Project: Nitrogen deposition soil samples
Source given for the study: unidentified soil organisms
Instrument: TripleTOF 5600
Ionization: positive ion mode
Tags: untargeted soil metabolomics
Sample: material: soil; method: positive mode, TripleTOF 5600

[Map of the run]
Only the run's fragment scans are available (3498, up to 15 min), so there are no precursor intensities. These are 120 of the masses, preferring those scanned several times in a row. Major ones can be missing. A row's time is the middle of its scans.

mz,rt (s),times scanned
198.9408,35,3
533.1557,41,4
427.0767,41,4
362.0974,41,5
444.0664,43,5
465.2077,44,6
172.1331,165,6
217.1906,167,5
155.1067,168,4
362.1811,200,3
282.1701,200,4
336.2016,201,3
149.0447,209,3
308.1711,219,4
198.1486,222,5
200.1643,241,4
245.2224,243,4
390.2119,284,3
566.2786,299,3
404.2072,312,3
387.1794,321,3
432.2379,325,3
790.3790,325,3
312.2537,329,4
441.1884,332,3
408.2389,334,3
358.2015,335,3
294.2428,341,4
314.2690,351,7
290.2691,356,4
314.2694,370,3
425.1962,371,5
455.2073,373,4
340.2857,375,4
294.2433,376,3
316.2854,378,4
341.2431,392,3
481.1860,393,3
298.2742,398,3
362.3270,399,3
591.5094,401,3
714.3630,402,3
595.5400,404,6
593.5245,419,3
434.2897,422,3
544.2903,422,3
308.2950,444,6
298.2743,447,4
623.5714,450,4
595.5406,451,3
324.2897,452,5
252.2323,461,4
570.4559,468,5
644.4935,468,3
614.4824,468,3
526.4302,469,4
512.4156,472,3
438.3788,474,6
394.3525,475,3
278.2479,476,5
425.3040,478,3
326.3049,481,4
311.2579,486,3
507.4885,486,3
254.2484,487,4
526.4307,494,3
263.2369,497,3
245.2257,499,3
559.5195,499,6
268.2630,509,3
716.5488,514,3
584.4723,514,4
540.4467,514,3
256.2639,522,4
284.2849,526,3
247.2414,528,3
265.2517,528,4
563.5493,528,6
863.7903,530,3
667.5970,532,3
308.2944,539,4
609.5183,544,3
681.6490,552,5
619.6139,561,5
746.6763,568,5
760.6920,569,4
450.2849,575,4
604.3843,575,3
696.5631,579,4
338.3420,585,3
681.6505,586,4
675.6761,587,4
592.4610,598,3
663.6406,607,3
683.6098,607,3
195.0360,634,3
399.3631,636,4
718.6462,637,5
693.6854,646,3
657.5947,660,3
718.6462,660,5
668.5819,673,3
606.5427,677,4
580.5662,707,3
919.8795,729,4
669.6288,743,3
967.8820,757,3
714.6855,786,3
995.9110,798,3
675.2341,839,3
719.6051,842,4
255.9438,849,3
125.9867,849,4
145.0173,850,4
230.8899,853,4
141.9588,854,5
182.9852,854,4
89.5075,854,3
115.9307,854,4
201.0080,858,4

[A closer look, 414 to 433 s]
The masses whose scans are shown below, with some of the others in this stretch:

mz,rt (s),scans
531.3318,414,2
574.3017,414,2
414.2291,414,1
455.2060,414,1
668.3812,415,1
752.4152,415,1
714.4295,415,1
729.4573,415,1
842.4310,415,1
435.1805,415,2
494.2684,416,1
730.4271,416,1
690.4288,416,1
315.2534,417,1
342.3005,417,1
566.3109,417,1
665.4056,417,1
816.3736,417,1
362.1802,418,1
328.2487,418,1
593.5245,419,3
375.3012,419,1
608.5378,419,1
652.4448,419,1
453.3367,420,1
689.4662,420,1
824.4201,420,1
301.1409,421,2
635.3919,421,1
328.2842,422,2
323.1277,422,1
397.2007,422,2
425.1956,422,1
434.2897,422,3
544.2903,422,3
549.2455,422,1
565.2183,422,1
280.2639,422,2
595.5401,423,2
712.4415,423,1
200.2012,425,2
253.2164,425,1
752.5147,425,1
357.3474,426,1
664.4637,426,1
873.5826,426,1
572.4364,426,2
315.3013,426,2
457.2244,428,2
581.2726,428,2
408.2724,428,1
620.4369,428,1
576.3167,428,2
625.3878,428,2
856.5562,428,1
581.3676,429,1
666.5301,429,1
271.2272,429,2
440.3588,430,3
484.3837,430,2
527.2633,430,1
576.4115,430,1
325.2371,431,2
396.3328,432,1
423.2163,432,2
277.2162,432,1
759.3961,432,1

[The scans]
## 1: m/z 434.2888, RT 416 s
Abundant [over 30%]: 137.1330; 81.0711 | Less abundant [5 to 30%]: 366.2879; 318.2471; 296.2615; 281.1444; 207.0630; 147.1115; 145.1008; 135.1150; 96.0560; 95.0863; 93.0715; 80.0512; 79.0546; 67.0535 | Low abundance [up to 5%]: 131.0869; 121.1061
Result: Best ion formula, uncertain: C25H40NO5+. Confidence 0.74.
Fragment ions:
  296.2615 C18H34NO2+ (loss of C7H6O3)
  145.1008 C11H13+
  137.1330 C10H17+
  131.0869 C10H11+
  95.0863 C7H11+
  93.0715 C7H9+
  81.0711 C6H9+
  79.0546 C6H7+
  67.0535 C5H7+

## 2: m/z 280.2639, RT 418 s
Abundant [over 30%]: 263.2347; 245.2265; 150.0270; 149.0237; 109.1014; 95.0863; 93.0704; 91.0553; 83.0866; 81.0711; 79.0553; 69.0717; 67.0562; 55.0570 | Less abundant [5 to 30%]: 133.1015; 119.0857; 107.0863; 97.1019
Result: Ion formula C18H34NO+; adduct and structure open. Confidence 1.00. Class: Fatty Acyls.
Fragment ions:
  263.2347 C18H31O+ (loss of NH3)
  245.2265 C18H29+ (loss of H2O + NH3)
  133.1015 C10H13+
  119.0857 C9H11+
  109.1014 C8H13+ (loss of C10H21NO)
  107.0863 C8H11+ (loss of C10H23NO)
  97.1019 C7H13+ (loss of C11H21NO)
  95.0863 C7H11+ (loss of C11H23NO)
  93.0704 C7H9+ (loss of C11H25NO)
  91.0553 C7H7+
  83.0866 C6H11+ (loss of C12H23NO)
  81.0711 C6H9+ (loss of C12H25NO)
  79.0553 C6H7+

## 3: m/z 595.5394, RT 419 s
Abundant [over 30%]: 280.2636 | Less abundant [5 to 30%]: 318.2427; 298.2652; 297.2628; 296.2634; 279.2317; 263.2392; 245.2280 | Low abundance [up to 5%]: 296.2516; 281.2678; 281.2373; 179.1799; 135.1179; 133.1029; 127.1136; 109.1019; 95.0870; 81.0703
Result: Best ion formula, uncertain: C36H71N2O4+. Confidence 0.65.
Fragment ions:
  318.2427 C20H32NO2+
  280.2636 C18H34NO+
  279.2317 C18H31O2+
  263.2392 C18H31O+
  245.2280 C18H29+

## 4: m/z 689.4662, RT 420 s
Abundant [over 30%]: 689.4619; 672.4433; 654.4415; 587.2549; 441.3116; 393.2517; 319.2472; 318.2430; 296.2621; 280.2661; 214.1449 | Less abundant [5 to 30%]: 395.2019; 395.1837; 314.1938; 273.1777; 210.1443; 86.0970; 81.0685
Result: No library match. No formula scored well. Neutral losses: NH3 to 672.4433. Fragments with one fitting formula: 86.0970 C5H12N+.

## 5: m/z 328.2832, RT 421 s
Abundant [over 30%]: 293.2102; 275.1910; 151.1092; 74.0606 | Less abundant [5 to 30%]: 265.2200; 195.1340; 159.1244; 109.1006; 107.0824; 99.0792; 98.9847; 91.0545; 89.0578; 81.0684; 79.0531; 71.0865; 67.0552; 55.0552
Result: Ion formula C19H38NO3+; adduct and structure open. A better scan would help confirm this. Much of the strong signal is not assigned to this ion.

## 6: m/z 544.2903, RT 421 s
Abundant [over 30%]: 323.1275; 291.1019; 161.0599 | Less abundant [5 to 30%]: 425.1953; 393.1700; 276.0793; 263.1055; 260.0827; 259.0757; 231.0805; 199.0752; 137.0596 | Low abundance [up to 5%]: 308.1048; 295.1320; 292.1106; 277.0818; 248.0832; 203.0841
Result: C30H42NO8+; most likely C30H38O8 as [M+NH4]+. No structure assigned. Confidence 0.99. Class: 2-arylbenzofuran flavonoids.
Structure candidates for C30H38O8 [M+NH4]+, most likely first:
  COc1cc(C2Oc3c(OC)cc(C=CCOC(=O)CC(C)C)cc3C2COC(=O)CC(C)C)ccc1O 49%
  not listed 51%
Fragment ions:
  425.1953 C25H29O6+ (loss of C5H13NO2)
  323.1275 C20H19O4+
  292.1106 C22H14N+
  291.1019 C19H15O3+
  263.1055 C18H15O2+
  259.0757 C18H11O2+
  231.0805 C17H11O+
  199.0752 C13H11O2+
  161.0599 C10H9O2+
  137.0596 C8H9O2+

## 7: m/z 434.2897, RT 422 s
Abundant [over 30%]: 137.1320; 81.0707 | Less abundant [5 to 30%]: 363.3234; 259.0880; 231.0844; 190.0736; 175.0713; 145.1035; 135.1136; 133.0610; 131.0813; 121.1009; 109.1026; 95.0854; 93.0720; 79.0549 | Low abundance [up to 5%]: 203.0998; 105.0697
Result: [M+NH4]+ of C25H36O5; best candidate, uncertain: manoalide, CC(=CCCC1=CCC(C2=CC(=O)OC2O)OC1O)CCC1=C(C)CCCC1(C)C. Confidence 0.58. Class: Prenol lipids.
Structure candidates for C25H36O5 [M+NH4]+, most likely first:
  manoalide, CC(=CCCC1=CCC(C2=CC(=O)OC2O)OC1O)CCC1=C(C)CCCC1(C)C 58%
  CC(=CCCC1C=CC(C2=CC(=O)OC2O)OC1O)CCC1=C(C)CCCC1(C)C 13%
  CC(=CCCC(C=O)=CCC(O)C1=CC(=O)OC1O)CCC1=C(C)CCCC1(C)C 9%
  not listed 20%
Fragment ions:
  137.1320 C10H17+
  121.1009 C9H13+
  109.1026 C8H13+
  105.0697 C8H9+
  95.0854 C7H11+
  81.0707 C6H9+
  79.0549 C6H7+

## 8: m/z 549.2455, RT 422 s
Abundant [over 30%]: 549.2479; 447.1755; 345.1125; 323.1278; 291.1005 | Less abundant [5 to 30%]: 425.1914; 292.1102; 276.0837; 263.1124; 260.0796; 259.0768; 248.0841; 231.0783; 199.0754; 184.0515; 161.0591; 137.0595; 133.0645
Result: Appears at about the same time as scan 6, and the two masses fit one molecule, C30H38O8, as [M+NH4]+ there and [M+Na]+ here. [M+Na]+ of C30H38O8, probably COc1cc(C2Oc3c(OC)cc(C=CCOC(=O)CC(C)C)cc3C2COC(=O)CC(C)C)ccc1O. Confidence 0.74. Class: 2-arylbenzofuran flavonoids.
Structure candidates for C30H38O8 [M+Na]+, most likely first:
  COc1cc(C2Oc3c(OC)cc(C=CCOC(=O)CC(C)C)cc3C2COC(=O)CC(C)C)ccc1O 74%
  not listed 26%
Fragment ions:
  549.2479 C30H38NaO8+ (precursor)
  447.1755 C25H28NaO6+ (loss of C5H10O2)
  425.1914 C23H30NaO6+ (loss of C7H8O2)
  345.1125 C20H18NaO4+
  231.0783 C15H12NaO+
  199.0754 C13H11O2+
  137.0595 C8H9O2+
  133.0645 C9H9O+

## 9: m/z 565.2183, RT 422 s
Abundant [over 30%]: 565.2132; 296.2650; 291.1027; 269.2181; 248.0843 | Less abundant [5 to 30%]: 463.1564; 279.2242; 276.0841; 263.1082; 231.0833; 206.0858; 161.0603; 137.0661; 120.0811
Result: Comes out with scan 8, and together they fit one molecule, C30H38O8, as [M+Na]+ there and [M+K]+ here. The ion is then C30H38KO8+.
Fragment ions:
  463.1564 C25H28KO6+ (loss of C5H10O2)
  263.1082 C18H15O2+
  161.0603 C10H9O2+

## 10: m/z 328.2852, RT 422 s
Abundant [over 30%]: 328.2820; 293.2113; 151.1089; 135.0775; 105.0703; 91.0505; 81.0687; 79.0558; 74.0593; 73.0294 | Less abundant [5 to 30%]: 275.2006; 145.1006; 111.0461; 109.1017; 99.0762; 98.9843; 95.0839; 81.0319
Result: Best ion formula, uncertain: C19H38NO3+. Confidence 0.71.
Fragment ions:
  328.2820 C19H38NO3+ (precursor)
  145.1006 C11H13+
  109.1017 C8H13+
  105.0703 C8H9+
  81.0687 C6H9+
  79.0558 C6H7+
  74.0593 C3H8NO+
  73.0294 C3H5O2+

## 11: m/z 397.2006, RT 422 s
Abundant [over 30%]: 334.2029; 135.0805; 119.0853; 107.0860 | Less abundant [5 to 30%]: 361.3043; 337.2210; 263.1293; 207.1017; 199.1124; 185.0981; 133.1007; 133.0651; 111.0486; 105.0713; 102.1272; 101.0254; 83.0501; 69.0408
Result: Ion formula C24H29O5+; adduct and structure open. A better scan would help confirm this. Confidence 0.96.
Fragment ions:
  263.1293 C15H19O4+ (loss of C9H10O)
  207.1017 C12H15O3+ (loss of C12H14O2)
  199.1124 C14H15O+ (loss of C10H14O4)
  185.0981 C13H13O+
  135.0805 C9H11O+
  133.1007 C10H13+
  133.0651 C9H9O+
  119.0853 C9H11+
  107.0860 C8H11+
  105.0713 C8H9+
  83.0501 C5H7O+

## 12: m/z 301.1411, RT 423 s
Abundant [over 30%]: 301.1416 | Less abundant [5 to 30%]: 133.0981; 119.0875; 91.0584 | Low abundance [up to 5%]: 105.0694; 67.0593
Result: Ion formula C16H22NaO4+; adduct and structure open. Confidence 0.96.
Fragment ions:
  301.1416 C16H22NaO4+ (precursor)
  105.0694 C8H9+ (loss of C8H13NaO4)

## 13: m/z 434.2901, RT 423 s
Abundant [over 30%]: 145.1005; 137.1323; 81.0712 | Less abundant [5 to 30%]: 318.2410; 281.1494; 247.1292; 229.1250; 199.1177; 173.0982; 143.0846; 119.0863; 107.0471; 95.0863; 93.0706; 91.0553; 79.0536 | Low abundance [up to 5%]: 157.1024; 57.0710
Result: Best ion formula, uncertain: C25H40NO5+. Confidence 0.74.
Fragment ions:
  229.1250 C15H17O2+
  157.1024 C12H13+
  145.1005 C11H13+
  143.0846 C11H11+
  137.1323 C10H17+
  119.0863 C9H11+
  95.0863 C7H11+
  93.0706 C7H9+
  91.0553 C7H7+
  81.0712 C6H9+
  79.0536 C6H7+

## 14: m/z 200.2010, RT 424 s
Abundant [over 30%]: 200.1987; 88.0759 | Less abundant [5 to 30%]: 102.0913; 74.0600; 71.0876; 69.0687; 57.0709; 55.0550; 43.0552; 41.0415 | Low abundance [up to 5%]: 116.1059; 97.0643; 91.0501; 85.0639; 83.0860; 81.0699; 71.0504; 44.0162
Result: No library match. No formula scored well. Fragments with one fitting formula: 88.0759 C4H10NO+, 83.0860 C6H11+, 74.0600 C3H8NO+, 71.0504 C4H7O+, 69.0687 C5H9+, 57.0709 C4H9+, 55.0550 C4H7+, 43.0552 C3H7+.

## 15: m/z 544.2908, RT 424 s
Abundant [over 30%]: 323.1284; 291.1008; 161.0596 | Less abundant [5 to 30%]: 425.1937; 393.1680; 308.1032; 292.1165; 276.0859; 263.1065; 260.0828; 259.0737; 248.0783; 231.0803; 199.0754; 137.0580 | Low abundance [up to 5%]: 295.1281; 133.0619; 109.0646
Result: Comes out with scan 8, and together they fit one molecule, C30H38O8, as [M+Na]+ there and [M+NH4]+ here. That would make the ion C30H42NO8+.
Structure candidates for C30H38O8 [M+NH4]+, most likely first:
  COc1cc(C2Oc3c(OC)cc(C=CCOC(=O)CC(C)C)cc3C2COC(=O)CC(C)C)ccc1O 49%
  not listed 51%
Fragment ions:
  425.1937 C25H29O6+ (loss of C5H13NO2)
  323.1284 C20H19O4+
  292.1165 C15H18NO5+
  291.1008 C19H15O3+
  276.0859 C14H14NO5+
  263.1065 C18H15O2+
  259.0737 C18H11O2+
  248.0783 C9H14NO7+
  231.0803 C17H11O+
  199.0754 C13H11O2+
  161.0596 C10H9O2+

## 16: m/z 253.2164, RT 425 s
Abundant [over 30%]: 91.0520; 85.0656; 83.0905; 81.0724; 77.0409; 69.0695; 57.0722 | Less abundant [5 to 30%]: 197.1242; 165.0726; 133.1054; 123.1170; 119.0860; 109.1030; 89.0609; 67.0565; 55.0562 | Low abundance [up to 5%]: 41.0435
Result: C16H29O2+; most likely C16H28O2 as [M+H]+. No structure assigned. Much of the strong signal is not assigned to this ion.

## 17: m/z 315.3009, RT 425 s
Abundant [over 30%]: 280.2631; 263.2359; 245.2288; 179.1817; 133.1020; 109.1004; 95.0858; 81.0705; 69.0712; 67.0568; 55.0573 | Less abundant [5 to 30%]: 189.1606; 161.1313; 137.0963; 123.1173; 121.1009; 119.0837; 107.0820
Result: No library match. Candidate ion formulas, none certain: C18H39N2O2+ 0.14. Neutral losses: H2O + NH3 to 280.2631. Fragments with one fitting formula: 123.1173 C9H15+, 95.0858 C7H11+, 81.0705 C6H9+, 69.0712 C5H9+.

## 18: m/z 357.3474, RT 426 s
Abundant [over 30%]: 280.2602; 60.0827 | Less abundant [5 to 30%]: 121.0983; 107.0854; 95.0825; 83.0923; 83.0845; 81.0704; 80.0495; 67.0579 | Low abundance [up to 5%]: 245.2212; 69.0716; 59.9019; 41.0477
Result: Best ion formula, uncertain: C21H45N2O2+. Much of the strong signal is not assigned to this ion.

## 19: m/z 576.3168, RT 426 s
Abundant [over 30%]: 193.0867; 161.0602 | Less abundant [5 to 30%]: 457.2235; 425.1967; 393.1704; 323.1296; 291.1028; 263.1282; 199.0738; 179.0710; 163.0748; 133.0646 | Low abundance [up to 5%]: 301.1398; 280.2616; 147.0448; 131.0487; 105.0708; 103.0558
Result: C31H46NO9+; most likely C31H42O9 as [M+NH4]+. No structure assigned. Confidence 0.99.
Structure candidates for C31H42O9 [M+NH4]+, most likely first:
  COc1cc(C(OC)C(COC(=O)CC(C)C)Oc2ccc(C=CCOC(=O)CC(C)C)cc2OC)ccc1O 13%
  not listed 87%
Fragment ions:
  457.2235 C26H33O7+ (loss of C5H13NO2)
  291.1028 C19H15O3+
  280.2616 C18H34NO+
  263.1282 C15H19O4+
  199.0738 C13H11O2+
  193.0867 C11H13O3+
  179.0710 C10H11O3+
  163.0748 C10H11O2+
  161.0602 C10H9O2+
  133.0646 C9H9O+
  105.0708 C8H9+

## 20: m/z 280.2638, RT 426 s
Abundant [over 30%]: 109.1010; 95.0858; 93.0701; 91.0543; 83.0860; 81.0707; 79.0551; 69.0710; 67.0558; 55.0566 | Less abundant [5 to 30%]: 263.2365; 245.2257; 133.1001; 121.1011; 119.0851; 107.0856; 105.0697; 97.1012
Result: Ion formula C18H34NO+; adduct and structure open. Confidence 1.00. Class: Fatty Acyls.
Fragment ions:
  263.2365 C18H31O+ (loss of NH3)
  245.2257 C18H29+ (loss of H2O + NH3)
  133.1001 C10H13+
  121.1011 C9H13+ (loss of C9H21NO)
  119.0851 C9H11+
  109.1010 C8H13+ (loss of C10H21NO)
  107.0856 C8H11+ (loss of C10H23NO)
  105.0697 C8H9+
  97.1012 C7H13+ (loss of C11H21NO)
  95.0858 C7H11+ (loss of C11H23NO)
  93.0701 C7H9+ (loss of C11H25NO)
  91.0543 C7H7+
  83.0860 C6H11+ (loss of C12H23NO)
  81.0707 C6H9+ (loss of C12H25NO)
  79.0551 C6H7+
  69.0710 C5H9+
  67.0558 C5H7+

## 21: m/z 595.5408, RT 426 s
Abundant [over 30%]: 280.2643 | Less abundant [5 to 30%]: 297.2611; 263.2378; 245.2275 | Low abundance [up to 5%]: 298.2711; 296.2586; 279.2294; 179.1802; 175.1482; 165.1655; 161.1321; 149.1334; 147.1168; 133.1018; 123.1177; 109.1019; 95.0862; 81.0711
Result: Best ion formula, uncertain: C36H71N2O4+. Confidence 0.65.
Fragment ions:
  297.2611 C22H33+
  296.2586 C18H34NO2+
  280.2643 C18H34NO+
  263.2378 C18H31O+
  245.2275 C18H29+

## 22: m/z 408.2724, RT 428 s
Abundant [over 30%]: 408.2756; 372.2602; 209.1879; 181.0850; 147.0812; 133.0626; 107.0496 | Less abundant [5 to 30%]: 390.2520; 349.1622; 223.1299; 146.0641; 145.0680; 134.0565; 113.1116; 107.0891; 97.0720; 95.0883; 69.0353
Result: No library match. No formula scored well.

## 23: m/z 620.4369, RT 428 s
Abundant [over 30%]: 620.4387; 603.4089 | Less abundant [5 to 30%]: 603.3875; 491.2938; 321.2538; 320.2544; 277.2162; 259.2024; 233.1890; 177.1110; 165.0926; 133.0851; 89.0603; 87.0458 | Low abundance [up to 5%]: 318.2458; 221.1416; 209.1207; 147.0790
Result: Ion formula C32H62NO10+; adduct and structure open. Confidence 0.91. Class: Phenol ethers.
Fragment ions:
  620.4387 C32H62NO10+ (precursor)
  603.4089 C32H59O10+ (loss of NH3)
  318.2458 C20H32NO2+
  277.2162 C18H29O2+
  233.1890 C16H25O+
  177.1110 C8H17O4+
  165.0926 C10H13O2+
  133.0851 C6H13O3+
  89.0603 C4H9O2+
  87.0458 C4H7O2+

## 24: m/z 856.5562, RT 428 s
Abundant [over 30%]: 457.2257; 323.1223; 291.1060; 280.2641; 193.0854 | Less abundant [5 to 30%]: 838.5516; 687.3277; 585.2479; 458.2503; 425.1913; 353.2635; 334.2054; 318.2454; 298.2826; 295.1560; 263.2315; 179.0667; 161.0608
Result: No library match. No formula scored well. Neutral losses: H2O to 838.5516.

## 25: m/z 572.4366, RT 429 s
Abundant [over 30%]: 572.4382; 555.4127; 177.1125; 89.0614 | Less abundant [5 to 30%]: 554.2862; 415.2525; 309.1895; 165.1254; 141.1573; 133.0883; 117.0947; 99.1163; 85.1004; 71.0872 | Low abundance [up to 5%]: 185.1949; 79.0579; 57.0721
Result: Ion formula C28H62NO10+; adduct and structure open. Confidence 0.98. Class: Organooxygen compounds.
Fragment ions:
  572.4382 C28H62NO10+ (precursor)
  555.4127 C28H59O10+ (loss of NH3)
  415.2525 C18H39O10+ (loss of C10H23N)
  309.1895 C14H29O7+
  177.1125 C8H17O4+
  99.1163 C7H15+
  89.0614 C4H9O2+
  85.1004 C6H13+
  71.0872 C5H11+

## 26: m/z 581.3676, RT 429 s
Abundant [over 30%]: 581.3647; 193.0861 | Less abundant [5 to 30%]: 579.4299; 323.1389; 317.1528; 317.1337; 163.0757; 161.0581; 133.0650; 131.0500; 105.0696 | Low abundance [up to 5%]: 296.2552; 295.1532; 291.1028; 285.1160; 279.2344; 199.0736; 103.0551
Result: C30H54NaO9+; most likely C30H54O9 as [M+Na]+. No structure assigned. This ion alone may not settle the call. Confidence 0.91.
Fragment ions:
  581.3647 C30H54NaO9+ (precursor)
  285.1160 C10H21O9+
  279.2344 C18H31O2+
  193.0861 C11H13O3+
  163.0757 C10H11O2+
  161.0581 C8H10NaO2+
  133.0650 C9H9O+
  131.0500 C9H7O+
  105.0696 C8H9+
  103.0551 C8H7+

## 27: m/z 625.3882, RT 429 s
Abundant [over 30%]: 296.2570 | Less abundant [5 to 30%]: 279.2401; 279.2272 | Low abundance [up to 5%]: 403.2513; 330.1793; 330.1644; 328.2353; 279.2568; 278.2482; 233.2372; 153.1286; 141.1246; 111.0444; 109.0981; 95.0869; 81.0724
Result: Best ion formula, uncertain: C32H58NaO10+. This ion alone may not settle the call.

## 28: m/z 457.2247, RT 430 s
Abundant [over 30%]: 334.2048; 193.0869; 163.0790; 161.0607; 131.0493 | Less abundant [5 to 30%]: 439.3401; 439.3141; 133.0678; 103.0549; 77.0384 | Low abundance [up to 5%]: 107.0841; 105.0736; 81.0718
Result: Best ion formula, uncertain: C26H33O7+. Confidence 0.83.
Fragment ions:
  193.0869 C11H13O3+
  161.0607 C10H9O2+
  131.0493 C9H7O+
  107.0841 C8H11+
  103.0549 C8H7+
  77.0384 C6H5+

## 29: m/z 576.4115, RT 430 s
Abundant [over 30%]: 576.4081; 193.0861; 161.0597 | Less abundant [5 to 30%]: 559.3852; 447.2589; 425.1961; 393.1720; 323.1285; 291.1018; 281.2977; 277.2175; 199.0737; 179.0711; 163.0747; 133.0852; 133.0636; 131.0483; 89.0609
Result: Elutes with scan 26, and the two masses fit one molecule, C30H54O9, as [M+Na]+ there and [M+NH4]+ here. [M+NH4]+ of C30H54O9; a weak lead is Anapoe-X-114, CC(C)(C)CC(C)(C)c1ccc(OCCOCCOCCOCCOCCOCCOCCOCCO)cc1 or something close to it. Confidence 0.51. Class: Benzene and substituted derivatives.
Structure candidates for C30H54O9 [M+NH4]+, most likely first:
  Anapoe-X-114, CC(C)(C)CC(C)(C)c1ccc(OCCOCCOCCOCCOCCOCCOCCOCCO)cc1 41%
  CCCCCCCCc1ccc(OCCOCCOCCOCCOCCOCCOCCOCCO)cc1 6%
  not listed 53%
Fragment ions:
  576.4081 C30H58NO9+ (precursor)
  559.3852 C30H55O9+ (loss of NH3)
  447.2589 C22H39O9+ (loss of C8H19N)
  277.2175 C18H29O2+
  199.0737 C13H11O2+
  193.0861 C11H13O3+
  179.0711 C10H11O3+
  163.0747 C10H11O2+
  161.0597 C10H9O2+
  133.0852 C6H13O3+
  133.0636 C9H9O+
  131.0483 C9H7O+
  89.0609 C4H9O2+

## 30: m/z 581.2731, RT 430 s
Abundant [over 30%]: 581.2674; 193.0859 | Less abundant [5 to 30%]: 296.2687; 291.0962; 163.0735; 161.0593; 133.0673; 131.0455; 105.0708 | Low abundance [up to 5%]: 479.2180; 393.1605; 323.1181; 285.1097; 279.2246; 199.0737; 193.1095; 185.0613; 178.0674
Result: Comes out with scan 19, and the two masses fit one molecule, C31H42O9, as [M+NH4]+ there and [M+Na]+ here. [M+Na]+ of C31H42O9; best candidate, uncertain: COc1cc(C(OC)C(COC(=O)CC(C)C)Oc2ccc(C=CCOC(=O)CC(C)C)cc2OC)ccc1O. Confidence 0.52. Class: Phenols.
Structure candidates for C31H42O9 [M+Na]+, most likely first:
  COc1cc(C(OC)C(COC(=O)CC(C)C)Oc2ccc(C=CCOC(=O)CC(C)C)cc2OC)ccc1O 52%
  not listed 48%
Fragment ions:
  581.2674 C31H42NaO9+ (precursor)
  193.0859 C11H13O3+
  185.0613 C12H9O2+
  163.0735 C8H12NaO2+
  161.0593 C10H9O2+
  131.0455 C7H8NaO+
  105.0708 C8H9+

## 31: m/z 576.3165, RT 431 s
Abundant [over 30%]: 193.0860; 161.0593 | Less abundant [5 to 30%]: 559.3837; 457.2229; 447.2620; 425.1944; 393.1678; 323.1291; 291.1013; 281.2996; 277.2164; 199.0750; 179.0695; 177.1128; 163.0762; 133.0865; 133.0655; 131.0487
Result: Appears at about the same time as scan 30, and together they fit one molecule, C31H42O9, as [M+Na]+ there and [M+NH4]+ here. The ion is then C31H46NO9+.
Structure candidates for C31H42O9 [M+NH4]+, most likely first:
  COc1cc(C(OC)C(COC(=O)CC(C)C)Oc2ccc(C=CCOC(=O)CC(C)C)cc2OC)ccc1O 13%
  not listed 87%
Fragment ions:
  457.2229 C26H33O7+ (loss of C5H13NO2)
  291.1013 C19H15O3+
  277.2164 C18H29O2+
  199.0750 C13H11O2+
  193.0860 C11H13O3+
  179.0695 C10H11O3+
  163.0762 C10H11O2+
  161.0593 C10H9O2+
  133.0655 C9H9O+
  131.0487 C9H7O+

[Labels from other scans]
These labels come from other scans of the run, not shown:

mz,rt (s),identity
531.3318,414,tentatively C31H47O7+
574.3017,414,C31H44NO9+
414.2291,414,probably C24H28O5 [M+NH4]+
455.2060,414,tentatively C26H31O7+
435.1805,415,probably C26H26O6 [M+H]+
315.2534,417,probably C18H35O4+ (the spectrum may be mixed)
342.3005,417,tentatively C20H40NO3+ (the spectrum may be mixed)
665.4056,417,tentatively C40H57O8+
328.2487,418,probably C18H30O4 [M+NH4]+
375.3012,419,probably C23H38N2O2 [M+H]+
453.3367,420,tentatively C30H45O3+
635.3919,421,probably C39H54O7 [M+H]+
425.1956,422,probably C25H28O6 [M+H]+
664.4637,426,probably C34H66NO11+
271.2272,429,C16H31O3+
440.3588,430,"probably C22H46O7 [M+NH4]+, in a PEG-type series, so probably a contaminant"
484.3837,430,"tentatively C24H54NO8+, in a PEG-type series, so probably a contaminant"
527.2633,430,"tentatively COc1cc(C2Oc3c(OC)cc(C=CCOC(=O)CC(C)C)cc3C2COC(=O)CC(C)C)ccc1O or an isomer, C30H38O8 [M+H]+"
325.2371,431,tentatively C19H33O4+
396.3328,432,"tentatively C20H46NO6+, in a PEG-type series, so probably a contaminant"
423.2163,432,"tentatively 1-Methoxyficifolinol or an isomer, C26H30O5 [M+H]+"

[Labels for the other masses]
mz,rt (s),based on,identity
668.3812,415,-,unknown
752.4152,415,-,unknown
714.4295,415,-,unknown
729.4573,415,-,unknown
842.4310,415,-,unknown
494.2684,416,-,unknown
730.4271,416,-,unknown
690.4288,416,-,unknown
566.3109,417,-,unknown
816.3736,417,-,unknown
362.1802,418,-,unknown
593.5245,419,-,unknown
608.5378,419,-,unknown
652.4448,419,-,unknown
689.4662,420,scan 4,unknown
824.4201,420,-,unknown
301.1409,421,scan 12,C16H22NaO4+
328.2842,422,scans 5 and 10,probably C19H38NO3+ (the spectrum may be mixed)
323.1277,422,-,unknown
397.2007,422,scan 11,probably C24H29O5+
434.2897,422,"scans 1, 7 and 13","tentatively manoalide, C25H36O5 [M+NH4]+"
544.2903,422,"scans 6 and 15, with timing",probably [M+NH4]+ of the molecule that gives 549.2455 (C30H38O8)
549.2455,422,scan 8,"likely COc1cc(C2Oc3c(OC)cc(C=CCOC(=O)CC(C)C)cc3C2COC(=O)CC(C)C)ccc1O, C30H38O8 [M+Na]+"
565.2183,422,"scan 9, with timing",probably [M+K]+ of the molecule that gives 549.2455 (C30H38O8)
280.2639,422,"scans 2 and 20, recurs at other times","C18H34NO+ (perhaps background, or a peak's tail)"
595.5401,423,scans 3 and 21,tentatively C36H71N2O4+
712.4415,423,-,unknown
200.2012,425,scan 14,unknown
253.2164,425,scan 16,probably C16H28O2 [M+H]+ (the spectrum may be mixed)
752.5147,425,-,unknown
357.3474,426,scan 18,tentatively C21H45N2O2+ (the spectrum may be mixed)
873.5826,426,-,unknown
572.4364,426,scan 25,"C28H62NO10+, in a PEG-type series, so probably a contaminant"
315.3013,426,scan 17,unknown
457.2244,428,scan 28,tentatively C26H33O7+
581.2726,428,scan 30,"tentatively COc1cc(C(OC)C(COC(=O)CC(C)C)Oc2ccc(C=CCOC(=O)CC(C)C)cc2OC)ccc1O, C31H42O9 [M+Na]+"
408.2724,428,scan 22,unknown
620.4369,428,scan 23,C32H62NO10+
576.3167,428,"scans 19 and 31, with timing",probably [M+NH4]+ of the molecule that gives 581.2726 (C31H42O9)
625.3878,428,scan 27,tentatively C32H58NaO10+
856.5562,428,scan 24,unknown
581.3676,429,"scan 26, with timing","probably [M+Na]+ of the molecule that gives 576.4115 (tentatively Anapoe-X-114 or an isomer), usually a lab contaminant"
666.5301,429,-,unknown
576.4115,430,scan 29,"tentatively Anapoe-X-114 or an isomer, C30H54O9 [M+NH4]+, usually a lab contaminant"
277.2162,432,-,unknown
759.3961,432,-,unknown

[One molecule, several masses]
- At 422 s, 3 masses probably come from one molecule, likely COc1cc(C2Oc3c(OC)cc(C=CCOC(=O)CC(C)C)cc3C2COC(=O)CC(C)C)ccc1O (C30H38O8): 549.2455 [M+Na]+, 544.2903 [M+NH4]+ and 565.2183 [M+K]+.
- At 428 s, 2 masses probably come from one molecule, tentatively COc1cc(C(OC)C(COC(=O)CC(C)C)Oc2ccc(C=CCOC(=O)CC(C)C)cc2OC)ccc1O (C31H42O9): 581.2726 [M+Na]+ and 576.3167 [M+NH4]+.
- At 430 s, 2 masses probably come from one molecule, tentatively Anapoe-X-114 or an isomer (C30H54O9), usually a lab contaminant: 576.4115 [M+NH4]+ and 581.3676 [M+Na]+.